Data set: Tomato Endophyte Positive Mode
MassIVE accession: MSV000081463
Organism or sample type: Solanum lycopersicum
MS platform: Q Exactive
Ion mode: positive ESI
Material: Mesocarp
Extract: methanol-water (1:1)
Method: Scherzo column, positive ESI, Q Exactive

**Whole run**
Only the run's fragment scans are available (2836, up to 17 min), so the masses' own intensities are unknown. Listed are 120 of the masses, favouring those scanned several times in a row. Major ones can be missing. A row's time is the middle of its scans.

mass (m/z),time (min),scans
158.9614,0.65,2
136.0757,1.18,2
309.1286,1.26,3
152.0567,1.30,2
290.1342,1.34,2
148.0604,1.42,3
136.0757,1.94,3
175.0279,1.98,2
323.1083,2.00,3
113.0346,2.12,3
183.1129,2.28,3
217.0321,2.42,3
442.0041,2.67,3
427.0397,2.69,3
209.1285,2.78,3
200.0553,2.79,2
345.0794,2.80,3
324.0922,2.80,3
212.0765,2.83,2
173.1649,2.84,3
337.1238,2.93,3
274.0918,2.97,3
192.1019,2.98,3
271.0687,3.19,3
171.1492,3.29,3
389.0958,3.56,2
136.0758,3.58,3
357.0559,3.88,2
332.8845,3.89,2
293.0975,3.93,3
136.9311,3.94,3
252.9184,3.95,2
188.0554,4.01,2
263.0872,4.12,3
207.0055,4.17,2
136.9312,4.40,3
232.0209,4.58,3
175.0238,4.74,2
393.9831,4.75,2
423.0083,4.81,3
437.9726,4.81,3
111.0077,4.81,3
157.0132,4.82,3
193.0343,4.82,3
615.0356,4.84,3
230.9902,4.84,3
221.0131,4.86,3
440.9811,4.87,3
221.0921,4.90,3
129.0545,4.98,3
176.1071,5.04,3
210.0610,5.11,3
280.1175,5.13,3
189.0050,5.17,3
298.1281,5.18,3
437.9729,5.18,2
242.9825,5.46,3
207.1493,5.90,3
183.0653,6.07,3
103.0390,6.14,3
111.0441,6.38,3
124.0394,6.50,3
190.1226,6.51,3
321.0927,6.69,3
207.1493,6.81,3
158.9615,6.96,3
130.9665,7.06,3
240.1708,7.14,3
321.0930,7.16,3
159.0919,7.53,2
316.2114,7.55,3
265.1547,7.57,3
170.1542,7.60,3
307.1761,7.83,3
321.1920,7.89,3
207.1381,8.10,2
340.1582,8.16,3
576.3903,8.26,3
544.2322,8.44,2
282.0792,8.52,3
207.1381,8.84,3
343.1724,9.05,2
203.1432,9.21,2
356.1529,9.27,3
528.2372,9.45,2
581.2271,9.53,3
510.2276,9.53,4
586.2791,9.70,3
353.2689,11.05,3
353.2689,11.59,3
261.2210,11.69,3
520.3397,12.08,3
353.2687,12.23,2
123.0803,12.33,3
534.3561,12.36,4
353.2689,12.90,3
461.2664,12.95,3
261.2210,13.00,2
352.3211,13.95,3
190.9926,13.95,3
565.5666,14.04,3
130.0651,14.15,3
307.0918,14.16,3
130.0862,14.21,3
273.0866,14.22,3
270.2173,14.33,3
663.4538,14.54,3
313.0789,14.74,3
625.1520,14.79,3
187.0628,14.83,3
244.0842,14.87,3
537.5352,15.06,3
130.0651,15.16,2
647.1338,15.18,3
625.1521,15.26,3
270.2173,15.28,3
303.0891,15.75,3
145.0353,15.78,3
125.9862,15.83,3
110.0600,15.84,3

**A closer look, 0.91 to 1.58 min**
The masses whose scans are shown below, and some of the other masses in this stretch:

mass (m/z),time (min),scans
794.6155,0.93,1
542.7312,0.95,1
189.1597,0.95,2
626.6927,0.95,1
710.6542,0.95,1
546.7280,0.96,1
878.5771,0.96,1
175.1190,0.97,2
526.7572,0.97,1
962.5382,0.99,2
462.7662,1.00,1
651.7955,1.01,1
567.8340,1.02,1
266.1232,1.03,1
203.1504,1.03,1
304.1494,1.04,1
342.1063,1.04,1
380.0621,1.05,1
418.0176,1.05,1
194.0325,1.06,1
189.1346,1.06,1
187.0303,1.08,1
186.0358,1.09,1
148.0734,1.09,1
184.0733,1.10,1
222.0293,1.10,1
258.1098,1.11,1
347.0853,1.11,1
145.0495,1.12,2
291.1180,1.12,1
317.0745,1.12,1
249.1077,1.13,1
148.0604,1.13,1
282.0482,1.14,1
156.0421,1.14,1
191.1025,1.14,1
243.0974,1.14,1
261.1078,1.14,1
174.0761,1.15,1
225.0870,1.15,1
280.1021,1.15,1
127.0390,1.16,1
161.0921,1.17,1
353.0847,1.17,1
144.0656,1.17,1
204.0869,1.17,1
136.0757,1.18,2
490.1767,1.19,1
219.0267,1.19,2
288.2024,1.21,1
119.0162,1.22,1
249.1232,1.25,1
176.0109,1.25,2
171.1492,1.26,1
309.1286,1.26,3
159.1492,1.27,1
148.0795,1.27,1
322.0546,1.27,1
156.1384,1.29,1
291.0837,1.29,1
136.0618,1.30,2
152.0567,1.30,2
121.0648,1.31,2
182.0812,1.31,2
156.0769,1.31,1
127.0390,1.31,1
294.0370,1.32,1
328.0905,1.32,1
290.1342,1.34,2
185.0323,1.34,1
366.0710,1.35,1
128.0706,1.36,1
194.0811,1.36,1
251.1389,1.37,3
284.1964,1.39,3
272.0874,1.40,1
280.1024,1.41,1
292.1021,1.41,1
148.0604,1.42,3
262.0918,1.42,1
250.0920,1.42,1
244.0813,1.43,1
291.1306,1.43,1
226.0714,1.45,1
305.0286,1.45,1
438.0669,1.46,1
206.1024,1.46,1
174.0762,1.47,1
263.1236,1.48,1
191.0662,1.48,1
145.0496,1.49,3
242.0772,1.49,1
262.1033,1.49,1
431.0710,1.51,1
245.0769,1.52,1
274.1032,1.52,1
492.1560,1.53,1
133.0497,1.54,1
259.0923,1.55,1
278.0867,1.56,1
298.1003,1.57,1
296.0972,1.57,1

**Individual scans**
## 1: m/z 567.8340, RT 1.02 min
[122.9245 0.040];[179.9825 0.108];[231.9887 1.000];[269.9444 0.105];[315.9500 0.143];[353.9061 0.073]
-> Likely inorganic or metal-containing ion.

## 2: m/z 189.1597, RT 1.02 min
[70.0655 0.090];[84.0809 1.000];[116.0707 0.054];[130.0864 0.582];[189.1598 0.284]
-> Composition C9H21N2O2+; not identified further. Likely class: Carboxylic acids and derivatives.
Fragment ions:
189.1598 C9H21N2O2+ (precursor)
130.0864 C6H12NO2+ (C3H9N lost)
116.0707 C5H10NO2+ (C4H11N lost)
84.0809 C5H10N+
70.0655 C4H8N+

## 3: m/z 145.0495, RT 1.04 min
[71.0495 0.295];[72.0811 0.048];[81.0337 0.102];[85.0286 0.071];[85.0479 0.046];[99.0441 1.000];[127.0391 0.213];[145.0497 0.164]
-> Composition C6H9O4+; not identified further.
Fragment ions:
145.0497 C6H9O4+ (precursor)
127.0391 C6H7O3+ (H2O lost)
99.0441 C5H7O2+ (CH2O2 lost)
85.0286 C4H5O2+ (C2H4O2 lost)
81.0337 C5H5O+ (CH2O2 + H2O lost)
71.0495 C4H7O+ (C2H2O3 lost)

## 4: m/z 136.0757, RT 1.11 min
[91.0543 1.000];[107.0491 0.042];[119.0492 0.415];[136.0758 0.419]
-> Composition C8H10NO+; not identified further.
Fragment ions:
136.0758 C8H10NO+ (precursor)
119.0492 C8H7O+ (NH3 lost)
107.0491 C7H7O+ (CH3N lost)
91.0543 C7H7+ (CH3NO lost)

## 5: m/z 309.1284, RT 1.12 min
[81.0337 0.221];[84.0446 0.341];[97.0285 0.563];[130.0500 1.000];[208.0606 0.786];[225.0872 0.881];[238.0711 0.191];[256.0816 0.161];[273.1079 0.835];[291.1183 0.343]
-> Likely formula C11H20N2O8 ([M+H]+, ion C11H21N2O8+). Likely class: Carboxylic acids and derivatives.
Fragment ions:
291.1183 C11H19N2O7+ (H2O lost)
273.1079 C11H17N2O6+ (2 H2O lost)
256.0816 C11H14NO6+ (2 H2O + NH3 lost)
238.0711 C11H12NO5+
225.0872 C10H13N2O4+
208.0606 C10H10NO4+
130.0500 C5H8NO3+
97.0285 C5H5O2+
84.0446 C4H6NO+
81.0337 C5H5O+
Ranked candidates for C11H20N2O8 [M+H]+:
NC(=O)CCC(NCC(=O)C(O)C(O)C(O)CO)C(=O)O (0.45)
NC(=O)CCC(NC(C=O)C(O)C(O)C(O)CO)C(=O)O (in silico) (0.03)
not listed (0.52)

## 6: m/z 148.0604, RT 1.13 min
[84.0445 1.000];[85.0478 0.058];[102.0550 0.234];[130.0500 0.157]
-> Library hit: glutamic acid; C5H9NO4; [M+H]+; NC(CCC(=O)O)C(=O)O. (Organic acids and derivatives / Carboxylic acids and derivatives).
Fragment ions:
130.0500 C5H8NO3+ (H2O lost)
102.0550 C4H8NO2+ (CH2O2 lost)
84.0445 C4H6NO+ (CH2O2 + H2O lost)

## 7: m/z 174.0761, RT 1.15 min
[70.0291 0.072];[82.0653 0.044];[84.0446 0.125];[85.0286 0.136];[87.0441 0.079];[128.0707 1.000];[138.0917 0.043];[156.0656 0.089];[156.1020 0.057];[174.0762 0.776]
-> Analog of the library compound (CCCNC(CCC(=O)O)C(=O)O); mass difference -16.0313, -CH4. So [M+H]+ of C7H11NO4. The formula is firmer than the structure.
Fragment ions:
174.0762 C7H12NO4+ (precursor)
156.0656 C7H10NO3+ (H2O lost)
128.0707 C6H10NO2+ (CH2O2 lost)
85.0286 C4H5O2+ (C3H7NO2 lost)
84.0446 C4H6NO+ (C3H6O3 lost)
82.0653 C5H8N+ (C2H4O4 lost)

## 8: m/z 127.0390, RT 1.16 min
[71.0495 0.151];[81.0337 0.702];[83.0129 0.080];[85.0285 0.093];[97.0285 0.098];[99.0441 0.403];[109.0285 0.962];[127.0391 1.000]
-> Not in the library, but it fragments like a known compound (Cc1cc(O)c(C)o1) offset by +13.9793 = +O -H2. Formula C6H6O3, [M+H]+. Likely change: CH2 oxidized to a carbonyl. The formula is firmer than the structure.
Fragment ions:
127.0391 C6H7O3+ (precursor)
109.0285 C6H5O2+ (H2O lost)
99.0441 C5H7O2+ (CO lost)
85.0285 C4H5O2+ (C2H2O lost)
83.0129 C4H3O2+ (C2H4O lost)
81.0337 C5H5O+ (CH2O2 lost)
71.0495 C4H7O+ (C2O2 lost)

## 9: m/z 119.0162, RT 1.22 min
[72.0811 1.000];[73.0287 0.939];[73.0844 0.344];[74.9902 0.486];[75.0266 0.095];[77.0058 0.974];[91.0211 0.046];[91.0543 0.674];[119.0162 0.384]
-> Precursor loses C2H2O to 77.0058. Low-mass fragments fit 73.0287 C3H5O2+.

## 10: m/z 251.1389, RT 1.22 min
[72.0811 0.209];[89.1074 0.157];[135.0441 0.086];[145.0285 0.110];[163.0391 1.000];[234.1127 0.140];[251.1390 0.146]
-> Neutral formula C13H18N2O3 ([M+H]+); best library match Caffeoyl putrescin, SMILES NCCCCNC(=O)C=Cc1ccc(O)c(O)c1. (Cinnamic acids and derivatives).
Fragment ions:
251.1390 C13H19N2O3+ (precursor)
234.1127 C13H16NO3+ (NH3 lost)
163.0391 C9H7O3+ caffeoyl acylium
135.0441 C8H7O2+
89.1074 C4H13N2+
72.0811 C4H10N+

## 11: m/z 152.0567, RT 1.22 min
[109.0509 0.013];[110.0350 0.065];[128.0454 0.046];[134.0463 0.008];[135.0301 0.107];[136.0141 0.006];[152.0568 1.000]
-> [M+H]+ of guanine (C5H5N5O); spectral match. Nc1nc(=O)c2[nH]cnc2[nH]1. Belongs to Organoheterocyclic compounds / Imidazopyrimidines.
Fragment ions:
152.0568 C5H6N5O+ (precursor)
135.0301 C5H3N4O+ (NH3 lost)
134.0463 C5H4N5+ (H2O lost)
110.0350 C4H4N3O+ (CH2N2 lost)
109.0509 C4H5N4+ (HNCO lost)

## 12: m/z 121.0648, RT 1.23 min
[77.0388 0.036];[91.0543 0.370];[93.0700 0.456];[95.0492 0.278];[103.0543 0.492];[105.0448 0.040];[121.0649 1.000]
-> Composition C8H9O+; not identified further.
Fragment ions:
121.0649 C8H9O+ (precursor)
103.0543 C8H7+ (H2O lost)
95.0492 C6H7O+ (C2H2 lost)
93.0700 C7H9+ (CO lost)
91.0543 C7H7+ (CH2O lost)
77.0388 C6H5+ (C2H4O lost)

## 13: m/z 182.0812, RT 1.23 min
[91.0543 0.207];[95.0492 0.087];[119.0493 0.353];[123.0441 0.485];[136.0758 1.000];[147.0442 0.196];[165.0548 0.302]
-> [M+H]+ of Tyrosine (C9H11NO3); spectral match. NC(Cc1ccc(O)cc1)C(=O)O. Class: Organic acids and derivatives > Carboxylic acids and derivatives.
Fragment ions:
165.0548 C9H9O3+ (NH3 lost)
147.0442 C9H7O2+ (H2O + NH3 lost)
136.0758 C8H10NO+ (CH2O2 lost)
123.0441 C7H7O2+ (C2H5NO lost)
119.0493 C8H7O+ (CH5NO2 lost)
95.0492 C6H7O+ (C3H5NO2 lost)
91.0543 C7H7+ (C2H5NO3 lost)

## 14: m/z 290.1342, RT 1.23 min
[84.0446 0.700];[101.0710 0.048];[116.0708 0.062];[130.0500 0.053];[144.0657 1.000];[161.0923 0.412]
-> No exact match. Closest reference: gamma-Glutamylglutamine, NC(=O)CCC(NC(=O)CCC(N)C(=O)O)C(=O)O ([M+H]+ 276.1190), shifted by +14.0157 (+CH2). Likely C11H19N3O6, observed as [M+H]+. Suggests one more CH2 (methylated form or homolog).
Fragment ions:
161.0923 C6H13N2O3+
144.0657 C6H10NO3+
130.0500 C5H8NO3+
116.0708 C5H10NO2+
101.0710 C4H9N2O+
84.0446 C4H6NO+

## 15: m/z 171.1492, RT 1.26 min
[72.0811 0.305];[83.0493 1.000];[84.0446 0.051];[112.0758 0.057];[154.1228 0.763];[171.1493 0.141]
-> Likely formula C9H18N2O ([M+H]+, ion C9H19N2O+).
Fragment ions:
171.1493 C9H19N2O+ (precursor)
154.1228 C9H16NO+ (NH3 lost)
112.0758 C6H10NO+ (C3H9N lost)
84.0446 C4H6NO+ (C5H13N lost)
83.0493 C5H7O+ (C4H12N2 lost)
72.0811 C4H10N+ (C5H9NO lost)
Ranked candidates for C9H18N2O [M+H]+:
N-(4-aminobutyl)-3-methylbut-2-enamide, CC(C)=CC(=O)NCCCCN (0.36)
N-(4-aminobutyl)-2-methylbut-2-enamide, CC=C(C)C(=O)NCCCCN (0.12)
not listed (0.52)

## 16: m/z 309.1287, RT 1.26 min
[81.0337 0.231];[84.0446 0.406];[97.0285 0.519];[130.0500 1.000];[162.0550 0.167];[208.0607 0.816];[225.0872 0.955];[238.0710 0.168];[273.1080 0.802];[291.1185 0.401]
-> Likely formula C11H20N2O8 ([M+H]+, ion C11H21N2O8+). Likely class: Carboxylic acids and derivatives.
Fragment ions:
291.1185 C11H19N2O7+ (H2O lost)
273.1080 C11H17N2O6+ (2 H2O lost)
238.0710 C11H12NO5+
225.0872 C10H13N2O4+
208.0607 C10H10NO4+
162.0550 C9H8NO2+
130.0500 C5H8NO3+
97.0285 C5H5O2+
84.0446 C4H6NO+
81.0337 C5H5O+
Ranked candidates for C11H20N2O8 [M+H]+:
NC(=O)CCC(NCC(=O)C(O)C(O)C(O)CO)C(=O)O (0.45)
NC(=O)CCC(NC(C=O)C(O)C(O)C(O)CO)C(=O)O (in silico) (0.03)
not listed (0.52)

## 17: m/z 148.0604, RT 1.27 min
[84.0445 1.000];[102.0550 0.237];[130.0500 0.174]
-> Neutral formula C5H9NO4 ([M+H]+); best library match glutamic acid, SMILES NC(CCC(=O)O)C(=O)O. Class: Organic acids and derivatives > Carboxylic acids and derivatives.
Fragment ions:
130.0500 C5H8NO3+ (H2O lost)
102.0550 C4H8NO2+ (CH2O2 lost)
84.0445 C4H6NO+ (CH2O2 + H2O lost)

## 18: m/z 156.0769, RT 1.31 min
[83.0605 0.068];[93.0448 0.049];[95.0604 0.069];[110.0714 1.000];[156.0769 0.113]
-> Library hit: histidine; C6H9N3O2; [M+H]+; NC(Cc1cnc[nH]1)C(=O)O. Belongs to Carboxylic acids and derivatives.
Fragment ions:
156.0769 C6H10N3O2+ (precursor)
110.0714 C5H8N3+ histidine immonium
95.0604 C5H7N2+ (CH3NO2 lost)
93.0448 C5H5N2+ (CH5NO2 lost)
83.0605 C4H7N2+ (C2H3NO2 lost)

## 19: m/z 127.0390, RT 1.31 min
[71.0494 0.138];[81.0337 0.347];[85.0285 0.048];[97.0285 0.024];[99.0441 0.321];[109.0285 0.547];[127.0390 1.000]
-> Level 3: related to the [M+H]+ ion of a known compound, Cc1cc(O)c(C)o1, with +O -H2 (+13.9793 Da). Formula C6H6O3, [M+H]+. Suggests CH2 oxidized to a carbonyl. Treat the relationship as a lead only.
Fragment ions:
127.0390 C6H7O3+ (precursor)
109.0285 C6H5O2+ (H2O lost)
99.0441 C5H7O2+ (CO lost)
85.0285 C4H5O2+ (C2H2O lost)
81.0337 C5H5O+ (CH2O2 lost)
71.0494 C4H7O+ (C2O2 lost)

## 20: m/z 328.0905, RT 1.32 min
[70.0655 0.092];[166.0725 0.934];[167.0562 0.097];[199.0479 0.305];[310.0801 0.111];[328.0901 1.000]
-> Elutes with scan 14, and the two masses fit one molecule, C11H19N3O6, as [M+H]+ there and [M+K]+ here. Without that clue: Precursor loses H2O to 310.0801, C5H7NO3 to 199.0479. Low-mass fragments fit 166.0725 C6H8N5O+, 70.0655 C4H8N+.

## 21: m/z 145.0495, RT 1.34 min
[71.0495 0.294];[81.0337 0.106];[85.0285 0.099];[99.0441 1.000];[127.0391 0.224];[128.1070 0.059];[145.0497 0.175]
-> Composition C6H9O4+; not identified further.
Fragment ions:
145.0497 C6H9O4+ (precursor)
127.0391 C6H7O3+ (H2O lost)
99.0441 C5H7O2+ (CH2O2 lost)
85.0285 C4H5O2+ (C2H4O2 lost)
81.0337 C5H5O+ (CH2O2 + H2O lost)
71.0495 C4H7O+ (C2H2O3 lost)

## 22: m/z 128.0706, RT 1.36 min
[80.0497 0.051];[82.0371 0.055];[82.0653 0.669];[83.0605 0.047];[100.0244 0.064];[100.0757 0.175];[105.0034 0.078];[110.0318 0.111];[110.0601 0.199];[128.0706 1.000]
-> Composition C6H10NO2+; not identified further.
Fragment ions:
128.0706 C6H10NO2+ (precursor)
110.0601 C6H8NO+ (H2O lost)
100.0757 C5H10NO+ (CO lost)
82.0653 C5H8N+ (CH2O2 lost)
80.0497 C5H6N+ (CH4O2 lost)

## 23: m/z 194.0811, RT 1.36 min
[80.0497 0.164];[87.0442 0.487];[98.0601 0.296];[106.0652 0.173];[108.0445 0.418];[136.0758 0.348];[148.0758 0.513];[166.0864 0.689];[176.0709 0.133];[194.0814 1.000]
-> Composition C10H12NO3+; not identified further.
Fragment ions:
194.0814 C10H12NO3+ (precursor)
176.0709 C10H10NO2+ (H2O lost)
166.0864 C9H12NO2+ (CO lost)
148.0758 C9H10NO+ (CH2O2 lost)
136.0758 C8H10NO+ (C2H2O2 lost)
108.0445 C6H6NO+ (C4H6O2 lost)
106.0652 C7H8N+ (C3H4O3 lost)
98.0601 C5H8NO+ (C5H4O2 lost)
87.0442 C4H7O2+
80.0497 C5H6N+
Ranked candidates:
4-[2-formyl-5-(hydroxymethyl)pyrrol-1-yl]butanoic acid, O=Cc1ccc(CO)n1CCCC(=O)O as [M+H-H2O]+ (0.34)
CCC1C(=O)OCc2ccc(C=O)n21 as [M+H]+ (0.09)
not listed (0.57)

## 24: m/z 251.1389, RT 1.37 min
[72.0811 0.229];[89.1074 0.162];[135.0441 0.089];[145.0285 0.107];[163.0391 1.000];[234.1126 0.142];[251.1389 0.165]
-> [M+H]+, C13H18N2O3, c1cc(O)c(O)cc1C=CC(=O)NCCCCN, Caffeoyl putrescin [level 2]. Belongs to Phenylpropanoids and polyketides > Cinnamic acids and derivatives.
Fragment ions:
251.1389 C13H19N2O3+ (precursor)
234.1126 C13H16NO3+ (NH3 lost)
163.0391 C9H7O3+ caffeoyl acylium
135.0441 C8H7O2+
89.1074 C4H13N2+
72.0811 C4H10N+

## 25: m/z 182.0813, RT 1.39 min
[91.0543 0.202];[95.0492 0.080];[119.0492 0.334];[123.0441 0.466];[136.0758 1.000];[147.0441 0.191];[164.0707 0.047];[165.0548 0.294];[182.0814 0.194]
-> Composition C9H12NO3+; not identified further. Likely class: Carboxylic acids and derivatives.
Fragment ions:
182.0814 C9H12NO3+ (precursor)
165.0548 C9H9O3+ (NH3 lost)
164.0707 C9H10NO2+ (H2O lost)
147.0441 C9H7O2+ (H2O + NH3 lost)
136.0758 C8H10NO+ (CH2O2 lost)
123.0441 C7H7O2+ (C2H5NO lost)
119.0492 C8H7O+ (CH5NO2 lost)
95.0492 C6H7O+ (C3H5NO2 lost)
91.0543 C7H7+ (C2H5NO3 lost)

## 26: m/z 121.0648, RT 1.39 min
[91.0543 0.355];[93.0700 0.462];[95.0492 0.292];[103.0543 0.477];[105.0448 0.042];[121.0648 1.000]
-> Composition C8H9O+; not identified further. May be an in-source fragment.
Fragment ions:
121.0648 C8H9O+ (precursor)
103.0543 C8H7+ (H2O lost)
95.0492 C6H7O+ (C2H2 lost)
93.0700 C7H9+ (CO lost)
91.0543 C7H7+ (CH2O lost)

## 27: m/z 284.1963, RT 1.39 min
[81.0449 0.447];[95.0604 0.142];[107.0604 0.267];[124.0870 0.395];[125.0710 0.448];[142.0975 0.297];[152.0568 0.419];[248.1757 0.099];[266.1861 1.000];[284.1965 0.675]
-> Likely formula C14H25N3O3 ([M+H]+, ion C14H26N3O3+).
Fragment ions:
284.1965 C14H26N3O3+ (precursor)
266.1861 C14H24N3O2+ (H2O lost)
248.1757 C14H22N3O+ (2 H2O lost)
142.0975 C6H12N3O+
125.0710 C6H9N2O+
124.0870 C6H10N3+
107.0604 C6H7N2+
95.0604 C5H7N2+
81.0449 C4H5N2+
Ranked candidates for C14H25N3O3 [M+H]+:
CCCCCC(O)CC(=O)NC(CO)Cc1cnc[nH]1 (in silico) (0.07)
CCC(O)CCCCC(=O)NC(CO)Cc1cnc[nH]1 (in silico) (0.03)
O=C(CCCCCCCO)NC(CO)Cc1cnc[nH]1 (in silico) (0.03)
not listed (0.87)

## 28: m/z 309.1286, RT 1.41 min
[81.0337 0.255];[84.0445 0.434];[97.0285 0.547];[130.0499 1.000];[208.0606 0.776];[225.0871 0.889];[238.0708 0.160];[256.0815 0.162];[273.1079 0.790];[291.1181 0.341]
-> Likely formula C11H20N2O8 ([M+H]+, ion C11H21N2O8+). Likely class: Carboxylic acids and derivatives.
Fragment ions:
291.1181 C11H19N2O7+ (H2O lost)
273.1079 C11H17N2O6+ (2 H2O lost)
256.0815 C11H14NO6+ (2 H2O + NH3 lost)
238.0708 C11H12NO5+
225.0871 C10H13N2O4+
208.0606 C10H10NO4+
130.0499 C5H8NO3+
97.0285 C5H5O2+
84.0445 C4H6NO+
81.0337 C5H5O+
Ranked candidates for C11H20N2O8 [M+H]+:
NC(=O)CCC(NCC(=O)C(O)C(O)C(O)CO)C(=O)O (0.45)
NC(=O)CCC(NC(C=O)C(O)C(O)C(O)CO)C(=O)O (in silico) (0.03)
not listed (0.52)

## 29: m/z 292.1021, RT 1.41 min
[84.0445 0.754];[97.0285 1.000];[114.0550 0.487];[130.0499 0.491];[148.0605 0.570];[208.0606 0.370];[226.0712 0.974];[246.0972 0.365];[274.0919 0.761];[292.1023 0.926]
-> Composition C11H18NO8+; not identified further. Likely class: Carboxylic acids and derivatives.
Fragment ions:
292.1023 C11H18NO8+ (precursor)
274.0919 C11H16NO7+ (H2O lost)
246.0972 C10H16NO6+ (CH2O2 lost)
226.0712 C10H12NO5+
208.0606 C10H10NO4+
148.0605 C5H10NO4+
130.0499 C5H8NO3+
114.0550 C5H8NO2+
97.0285 C5H5O2+
84.0445 C4H6NO+

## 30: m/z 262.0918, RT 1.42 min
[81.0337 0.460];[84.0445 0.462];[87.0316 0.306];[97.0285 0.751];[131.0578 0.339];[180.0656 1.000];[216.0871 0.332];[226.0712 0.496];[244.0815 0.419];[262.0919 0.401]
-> Composition C10H16NO7+; not identified further.
Fragment ions:
262.0919 C10H16NO7+ (precursor)
244.0815 C10H14NO6+ (H2O lost)
226.0712 C10H12NO5+ (2 H2O lost)
216.0871 C9H14NO5+ (CH2O2 lost)
180.0656 C9H10NO3+
97.0285 C5H5O2+
84.0445 C4H6NO+
81.0337 C5H5O+

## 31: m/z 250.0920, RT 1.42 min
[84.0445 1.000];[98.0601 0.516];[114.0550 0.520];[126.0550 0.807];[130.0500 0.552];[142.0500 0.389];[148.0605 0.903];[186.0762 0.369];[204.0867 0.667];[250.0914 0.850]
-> Likely formula C9H15NO7 ([M+H]+, ion C9H16NO7+). Likely class: Carboxylic acids and derivatives.
Fragment ions:
250.0914 C9H16NO7+ (precursor)
204.0867 C8H14NO5+ (CH2O2 lost)
186.0762 C8H12NO4+ (CH2O2 + H2O lost)
148.0605 C5H10NO4+
142.0500 C6H8NO3+
130.0500 C5H8NO3+
126.0550 C6H8NO2+
114.0550 C5H8NO2+
98.0601 C5H8NO+
84.0445 C4H6NO+
Ranked candidates for C9H15NO7 [M+H]+:
O=C(O)CCC(NCCC(O)C(=O)O)C(=O)O (in silico) (0.15)
CC(N=CC1(O)OCC(O)C(O)C1O)C(=O)O (0.03)
O=C(O)CCC(NCC(O)CC(=O)O)C(=O)O (in silico) (0.03)
not listed (0.79)

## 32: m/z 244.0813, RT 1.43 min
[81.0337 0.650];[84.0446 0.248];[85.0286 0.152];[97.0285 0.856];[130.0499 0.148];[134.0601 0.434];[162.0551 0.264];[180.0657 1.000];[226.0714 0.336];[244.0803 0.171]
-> Composition C10H14NO6+; not identified further. Likely class: Carboxylic acids and derivatives.
Fragment ions:
244.0803 C10H14NO6+ (precursor)
226.0714 C10H12NO5+ (H2O lost)
180.0657 C9H10NO3+ (CH2O2 + H2O lost)
162.0551 C9H8NO2+
134.0601 C8H8NO+
130.0499 C5H8NO3+
97.0285 C5H5O2+
85.0286 C4H5O2+
84.0446 C4H6NO+
81.0337 C5H5O+

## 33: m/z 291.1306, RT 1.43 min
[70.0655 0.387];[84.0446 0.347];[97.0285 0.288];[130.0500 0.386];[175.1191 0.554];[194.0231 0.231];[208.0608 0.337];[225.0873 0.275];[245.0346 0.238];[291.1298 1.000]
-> Likely formula C10H18N4O6 ([M+H]+, ion C10H19N4O6+). Likely class: Carboxylic acids and derivatives.
Fragment ions:
291.1298 C10H19N4O6+ (precursor)
175.1191 C6H15N4O2+
130.0500 C5H8NO3+
97.0285 C5H5O2+
84.0446 C4H6NO+
70.0655 C4H8N+
Ranked candidates for C10H18N4O6 [M+H]+:
N=C(N)NCCCC(NC(=O)CC(O)C(=O)O)C(=O)O (0.20)
N2-(3-Carboxy-2-hydroxy-1-oxopropyl)arginine, N=C(N)NCCCC(NC(=O)C(O)CC(=O)O)C(=O)O (0.05)
Argininosuccinic acid, N=C(NCCCC(N)C(=O)O)NC(CC(=O)O)C(=O)O (0.03)
not listed (0.72)

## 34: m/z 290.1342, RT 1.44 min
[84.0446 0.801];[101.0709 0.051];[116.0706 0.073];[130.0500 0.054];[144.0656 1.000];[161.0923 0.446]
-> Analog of Glu-Gln (NC(=O)CCC(NC(=O)C(N)CCC(=O)O)C(=O)O); mass difference +14.0157, +CH2. Formula C11H19N3O6, [M+H]+. Reads as one more CH2 (methylated form or homolog).
Fragment ions:
161.0923 C6H13N2O3+
144.0656 C6H10NO3+
130.0500 C5H8NO3+
116.0706 C5H10NO2+
101.0709 C4H9N2O+
84.0446 C4H6NO+

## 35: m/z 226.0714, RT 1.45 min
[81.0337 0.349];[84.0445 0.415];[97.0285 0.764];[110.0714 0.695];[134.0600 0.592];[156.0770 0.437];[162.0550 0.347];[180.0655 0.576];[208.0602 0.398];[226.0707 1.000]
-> Composition C10H12NO5+; not identified further. Likely class: Carboxylic acids and derivatives.
Fragment ions:
226.0707 C10H12NO5+ (precursor)
208.0602 C10H10NO4+ (H2O lost)
180.0655 C9H10NO3+ (CH2O2 lost)
162.0550 C9H8NO2+ (CH2O2 + H2O lost)
134.0600 C8H8NO+ (C2H4O4 lost)
97.0285 C5H5O2+
84.0445 C4H6NO+
81.0337 C5H5O+
Ranked candidates for C10H13NO6 [M+H-H2O]+:
O=C(O)CCC(NC(O)c1ccco1)C(=O)O (in silico) (0.15)
not listed (0.85)

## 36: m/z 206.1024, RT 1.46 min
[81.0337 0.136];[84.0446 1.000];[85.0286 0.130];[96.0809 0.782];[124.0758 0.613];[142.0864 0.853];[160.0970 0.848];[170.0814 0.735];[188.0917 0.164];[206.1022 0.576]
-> Likely formula C8H15NO5 ([M+H]+, ion C8H16NO5+). Likely class: Carboxylic acids and derivatives.
Fragment ions:
206.1022 C8H16NO5+ (precursor)
188.0917 C8H14NO4+ (H2O lost)
170.0814 C8H12NO3+ (2 H2O lost)
160.0970 C7H14NO3+ (CH2O2 lost)
142.0864 C7H12NO2+ (CH2O2 + H2O lost)
124.0758 C7H10NO+
96.0809 C6H10N+
85.0286 C4H5O2+
84.0446 C4H6NO+
81.0337 C5H5O+

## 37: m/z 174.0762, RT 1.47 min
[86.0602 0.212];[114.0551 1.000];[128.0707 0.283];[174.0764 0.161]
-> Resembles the [M+H]+ spectrum of N-acetyl-dl-glutamic acid (CC(=O)NC(CCC(=O)O)C(=O)O, m/z 190.0710); the precursor differs by -O. That gives C7H11NO4 ([M+H]+). Suggests one oxygen fewer (a deoxy form). The formula is firmer than the structure.
Fragment ions:
174.0764 C7H12NO4+ (precursor)
128.0707 C6H10NO2+ (CH2O2 lost)
114.0551 C5H8NO2+ (C2H4O2 lost)
86.0602 C4H8NO+ (C3H4O3 lost)

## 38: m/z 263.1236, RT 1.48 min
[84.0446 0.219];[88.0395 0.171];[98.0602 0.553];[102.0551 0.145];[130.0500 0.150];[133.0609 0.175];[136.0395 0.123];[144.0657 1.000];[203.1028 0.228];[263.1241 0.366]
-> Likely formula C10H18N2O6 ([M+H]+, ion C10H19N2O6+). Likely class: Carboxylic acids and derivatives.
Fragment ions:
263.1241 C10H19N2O6+ (precursor)
203.1028 C8H15N2O4+ (C2H4O2 lost)
144.0657 C6H10NO3+
136.0395 C7H6NO2+
133.0609 C4H9N2O3+
130.0500 C5H8NO3+
102.0551 C4H8NO2+
98.0602 C5H8NO+
88.0395 C3H6NO2+
84.0446 C4H6NO+

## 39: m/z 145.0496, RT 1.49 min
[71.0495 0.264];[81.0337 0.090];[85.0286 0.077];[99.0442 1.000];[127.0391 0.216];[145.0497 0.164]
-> Composition C6H9O4+; not identified further.
Fragment ions:
145.0497 C6H9O4+ (precursor)
127.0391 C6H7O3+ (H2O lost)
99.0442 C5H7O2+ (CH2O2 lost)
85.0286 C4H5O2+ (C2H4O2 lost)
81.0337 C5H5O+ (CH2O2 + H2O lost)
71.0495 C4H7O+ (C2H2O3 lost)

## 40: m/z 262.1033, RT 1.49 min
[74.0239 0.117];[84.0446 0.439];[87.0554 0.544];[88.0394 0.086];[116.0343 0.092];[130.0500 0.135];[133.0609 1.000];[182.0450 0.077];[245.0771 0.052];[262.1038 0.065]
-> Likely gamma-Glutamylasparagine, NC(=O)CC(NC(=O)CCC(N)C(=O)O)C(=O)O (C9H15N3O6, [M+H]+). Likely class: Carboxylic acids and derivatives.
Fragment ions:
262.1038 C9H16N3O6+ (precursor)
245.0771 C9H13N2O6+ (NH3 lost)
182.0450 C8H8NO4+
133.0609 C4H9N2O3+
130.0500 C5H8NO3+
116.0343 C4H6NO3+
88.0394 C3H6NO2+
87.0554 C3H7N2O+
84.0446 C4H6NO+
74.0239 C2H4NO2+
Ranked candidates for C9H15N3O6 [M+H]+:
gamma-Glutamylasparagine, NC(=O)CC(NC(=O)CCC(N)C(=O)O)C(=O)O (0.72)
glu-asn, NC(=O)CC(NC(=O)C(N)CCC(=O)O)C(=O)O (0.03)
not listed (0.25)

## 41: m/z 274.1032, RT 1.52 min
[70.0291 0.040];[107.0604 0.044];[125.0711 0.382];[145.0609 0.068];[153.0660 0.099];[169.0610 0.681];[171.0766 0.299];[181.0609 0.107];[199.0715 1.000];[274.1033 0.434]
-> Likely formula C10H15N3O6 ([M+H]+, ion C10H16N3O6+). Likely class: Carboxylic acids and derivatives.
Fragment ions:
274.1033 C10H16N3O6+ (precursor)
199.0715 C8H11N2O4+ (C2H5NO2 lost)
181.0609 C8H9N2O3+ (C2H7NO3 lost)
171.0766 C7H11N2O3+
169.0610 C7H9N2O3+
153.0660 C7H9N2O2+
145.0609 C5H9N2O3+
125.0711 C6H9N2O+
107.0604 C6H7N2+
70.0291 C3H4NO+

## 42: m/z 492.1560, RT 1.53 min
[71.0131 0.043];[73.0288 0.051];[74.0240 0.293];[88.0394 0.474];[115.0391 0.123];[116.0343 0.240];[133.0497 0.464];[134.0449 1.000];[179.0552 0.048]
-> Low-mass fragments fit 133.0497 C5H9O4+, 116.0343 C4H6NO3+, 115.0391 C5H7O3+, 88.0394 C3H6NO2+, 74.0240 C2H4NO2+, 73.0288 C3H5O2+.

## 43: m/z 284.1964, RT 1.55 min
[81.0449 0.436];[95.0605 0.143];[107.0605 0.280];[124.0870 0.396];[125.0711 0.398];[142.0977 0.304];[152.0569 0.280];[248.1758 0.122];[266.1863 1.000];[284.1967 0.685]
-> Likely formula C14H25N3O3 ([M+H]+, ion C14H26N3O3+).
Fragment ions:
284.1967 C14H26N3O3+ (precursor)
266.1863 C14H24N3O2+ (H2O lost)
248.1758 C14H22N3O+ (2 H2O lost)
142.0977 C6H12N3O+
125.0711 C6H9N2O+
124.0870 C6H10N3+
107.0605 C6H7N2+
95.0605 C5H7N2+
81.0449 C4H5N2+
Ranked candidates for C14H25N3O3 [M+H]+:
CCCCCC(O)CC(=O)NC(CO)Cc1cnc[nH]1 (in silico) (0.07)
CCC(O)CCCCC(=O)NC(CO)Cc1cnc[nH]1 (in silico) (0.03)
O=C(CCCCCCCO)NC(CO)Cc1cnc[nH]1 (in silico) (0.03)
not listed (0.87)

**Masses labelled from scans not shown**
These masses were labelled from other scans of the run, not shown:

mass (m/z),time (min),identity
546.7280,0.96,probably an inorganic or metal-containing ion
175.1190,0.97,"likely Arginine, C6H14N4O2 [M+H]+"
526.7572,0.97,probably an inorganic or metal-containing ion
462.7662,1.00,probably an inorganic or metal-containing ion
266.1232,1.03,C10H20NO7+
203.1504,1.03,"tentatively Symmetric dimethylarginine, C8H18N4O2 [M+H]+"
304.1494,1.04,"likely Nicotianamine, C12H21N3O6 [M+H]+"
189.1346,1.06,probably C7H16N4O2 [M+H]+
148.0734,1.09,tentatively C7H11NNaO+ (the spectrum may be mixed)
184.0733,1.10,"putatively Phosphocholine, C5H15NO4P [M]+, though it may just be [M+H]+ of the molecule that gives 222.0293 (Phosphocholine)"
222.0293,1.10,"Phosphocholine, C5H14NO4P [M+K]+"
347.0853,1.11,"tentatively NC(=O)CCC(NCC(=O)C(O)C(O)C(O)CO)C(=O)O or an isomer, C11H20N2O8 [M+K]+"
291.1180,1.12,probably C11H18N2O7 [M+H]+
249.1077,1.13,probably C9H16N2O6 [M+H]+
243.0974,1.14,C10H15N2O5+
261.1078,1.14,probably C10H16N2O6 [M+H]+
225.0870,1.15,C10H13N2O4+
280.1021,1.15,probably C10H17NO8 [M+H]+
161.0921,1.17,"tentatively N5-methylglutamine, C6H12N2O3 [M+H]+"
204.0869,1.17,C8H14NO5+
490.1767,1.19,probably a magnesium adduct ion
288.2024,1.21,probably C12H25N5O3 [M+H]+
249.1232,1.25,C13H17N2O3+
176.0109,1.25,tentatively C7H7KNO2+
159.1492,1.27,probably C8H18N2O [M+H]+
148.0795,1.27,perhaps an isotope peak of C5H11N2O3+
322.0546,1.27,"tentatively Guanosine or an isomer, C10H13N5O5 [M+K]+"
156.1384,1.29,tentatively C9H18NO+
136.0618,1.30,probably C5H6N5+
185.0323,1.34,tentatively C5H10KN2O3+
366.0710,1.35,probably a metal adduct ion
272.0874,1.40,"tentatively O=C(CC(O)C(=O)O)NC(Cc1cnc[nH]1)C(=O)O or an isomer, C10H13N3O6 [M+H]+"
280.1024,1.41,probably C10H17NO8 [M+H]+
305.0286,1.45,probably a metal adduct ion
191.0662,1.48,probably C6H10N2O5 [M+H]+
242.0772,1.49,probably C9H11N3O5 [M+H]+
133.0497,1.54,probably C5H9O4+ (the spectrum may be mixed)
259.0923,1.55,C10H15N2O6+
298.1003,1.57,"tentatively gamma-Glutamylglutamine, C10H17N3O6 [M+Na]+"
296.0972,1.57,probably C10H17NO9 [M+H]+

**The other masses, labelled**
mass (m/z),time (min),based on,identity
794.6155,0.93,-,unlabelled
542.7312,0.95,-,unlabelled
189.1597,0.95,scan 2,C9H21N2O2+
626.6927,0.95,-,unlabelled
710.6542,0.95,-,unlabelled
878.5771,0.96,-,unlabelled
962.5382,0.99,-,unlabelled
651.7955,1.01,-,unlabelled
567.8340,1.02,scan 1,probably an inorganic or metal-containing ion
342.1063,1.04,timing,probably [M+K]+ of the molecule that gives 304.1494 (likely Nicotianamine)
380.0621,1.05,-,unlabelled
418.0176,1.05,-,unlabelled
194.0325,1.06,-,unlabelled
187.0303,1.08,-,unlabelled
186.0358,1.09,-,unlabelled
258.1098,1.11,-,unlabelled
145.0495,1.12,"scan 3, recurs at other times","C6H9O4+ (perhaps background, or a peak's tail)"
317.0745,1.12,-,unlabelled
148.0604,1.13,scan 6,"putatively glutamic acid, C5H9NO4 [M+H]+"
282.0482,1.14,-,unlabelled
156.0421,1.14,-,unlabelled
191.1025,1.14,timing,probably [M+NH4]+ of the molecule that gives 174.0761 (C7H11NO4)
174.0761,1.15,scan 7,probably C7H11NO4 [M+H]+
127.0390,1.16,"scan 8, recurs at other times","probably C6H6O3 [M+H]+ (perhaps background, or a peak's tail)"
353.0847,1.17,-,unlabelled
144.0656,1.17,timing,probably [M+H-NH3]+ of the molecule that gives 161.0921 (tentatively N5-methylglutamine)
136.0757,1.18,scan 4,C8H10NO+
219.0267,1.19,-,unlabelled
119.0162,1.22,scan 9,unlabelled
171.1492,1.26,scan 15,probably C9H18N2O [M+H]+
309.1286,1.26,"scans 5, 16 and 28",probably C11H20N2O8 [M+H]+
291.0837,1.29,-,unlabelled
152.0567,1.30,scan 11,"putatively guanine, C5H5N5O [M+H]+"
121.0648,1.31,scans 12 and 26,C8H9O+
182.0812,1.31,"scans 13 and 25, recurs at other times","putatively Tyrosine, C9H11NO3 [M+H]+ (perhaps background, or a peak's tail)"
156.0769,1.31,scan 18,"putatively histidine, C6H9N3O2 [M+H]+"
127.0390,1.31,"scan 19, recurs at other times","probably C6H6O3 [M+H]+ (perhaps background, or a peak's tail)"
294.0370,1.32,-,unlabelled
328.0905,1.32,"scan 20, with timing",probably [M+K]+ of the molecule that gives 290.1342 (C11H19N3O6)
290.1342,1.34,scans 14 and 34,probably C11H19N3O6 [M+H]+
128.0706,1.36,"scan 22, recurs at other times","C6H10NO2+ (perhaps background, or a peak's tail)"
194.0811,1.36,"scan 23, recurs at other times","C10H12NO3+ (perhaps background, or a peak's tail)"
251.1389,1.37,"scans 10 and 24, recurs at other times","putatively Caffeoyl putrescin, C13H18N2O3 [M+H]+ (perhaps background, or a peak's tail)"
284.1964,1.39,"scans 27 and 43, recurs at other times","probably C14H25N3O3 [M+H]+ (perhaps background, or a peak's tail)"
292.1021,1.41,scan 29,C11H18NO8+
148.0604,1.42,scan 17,"putatively glutamic acid, C5H9NO4 [M+H]+"
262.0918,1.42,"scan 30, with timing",probably [M+H-H2O]+ of the molecule that gives 280.1024 (C10H17NO8)
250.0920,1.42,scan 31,probably C9H15NO7 [M+H]+
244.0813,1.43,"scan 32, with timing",probably [M+H-2H2O]+ of the molecule that gives 280.1024 (C10H17NO8)
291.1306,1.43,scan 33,probably C10H18N4O6 [M+H]+
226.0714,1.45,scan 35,C10H12NO5+
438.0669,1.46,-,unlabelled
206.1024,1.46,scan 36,probably C8H15NO5 [M+H]+
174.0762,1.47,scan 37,probably C7H11NO4 [M+H]+
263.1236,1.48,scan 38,probably C10H18N2O6 [M+H]+
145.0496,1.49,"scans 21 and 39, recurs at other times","C6H9O4+ (perhaps background, or a peak's tail)"
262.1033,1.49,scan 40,"likely gamma-Glutamylasparagine, C9H15N3O6 [M+H]+"
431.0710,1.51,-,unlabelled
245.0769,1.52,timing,probably [M+H-NH3]+ of the molecule that gives 262.1033 (likely gamma-Glutamylasparagine)
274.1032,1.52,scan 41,probably C10H15N3O6 [M+H]+
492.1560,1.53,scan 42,unlabelled
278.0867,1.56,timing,probably [M+H-H2O]+ of the molecule that gives 296.0972 (C10H17NO9)

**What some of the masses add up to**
- At 1.04 min, 2 masses probably come from one molecule, likely Nicotianamine (C12H21N3O6): 304.1494 [M+H]+ and 342.1063 [M+K]+.
- At 1.15 min, 2 masses probably come from one molecule, C7H11NO4: 174.0761 [M+H]+ and 191.1025 [M+NH4]+.
- At 1.17 min, 2 masses probably come from one molecule, tentatively N5-methylglutamine (C6H12N2O3): 161.0921 [M+H]+ and 144.0656 [M+H-NH3]+.
- At 1.34 min, 2 masses probably come from one molecule, C11H19N3O6: 290.1342 [M+H]+ and 328.0905 [M+K]+.
- At 1.41 min, 3 masses probably come from one molecule, C10H17NO8: 280.1024 [M+H]+, 262.0918 [M+H-H2O]+ and 244.0813 [M+H-2H2O]+.
- At 1.49 min, 2 masses probably come from one molecule, likely gamma-Glutamylasparagine (C9H15N3O6): 262.1033 [M+H]+ and 245.0769 [M+H-NH3]+.
- At 1.57 min, 2 masses probably come from one molecule, C10H17NO9: 296.0972 [M+H]+ and 278.0867 [M+H-H2O]+.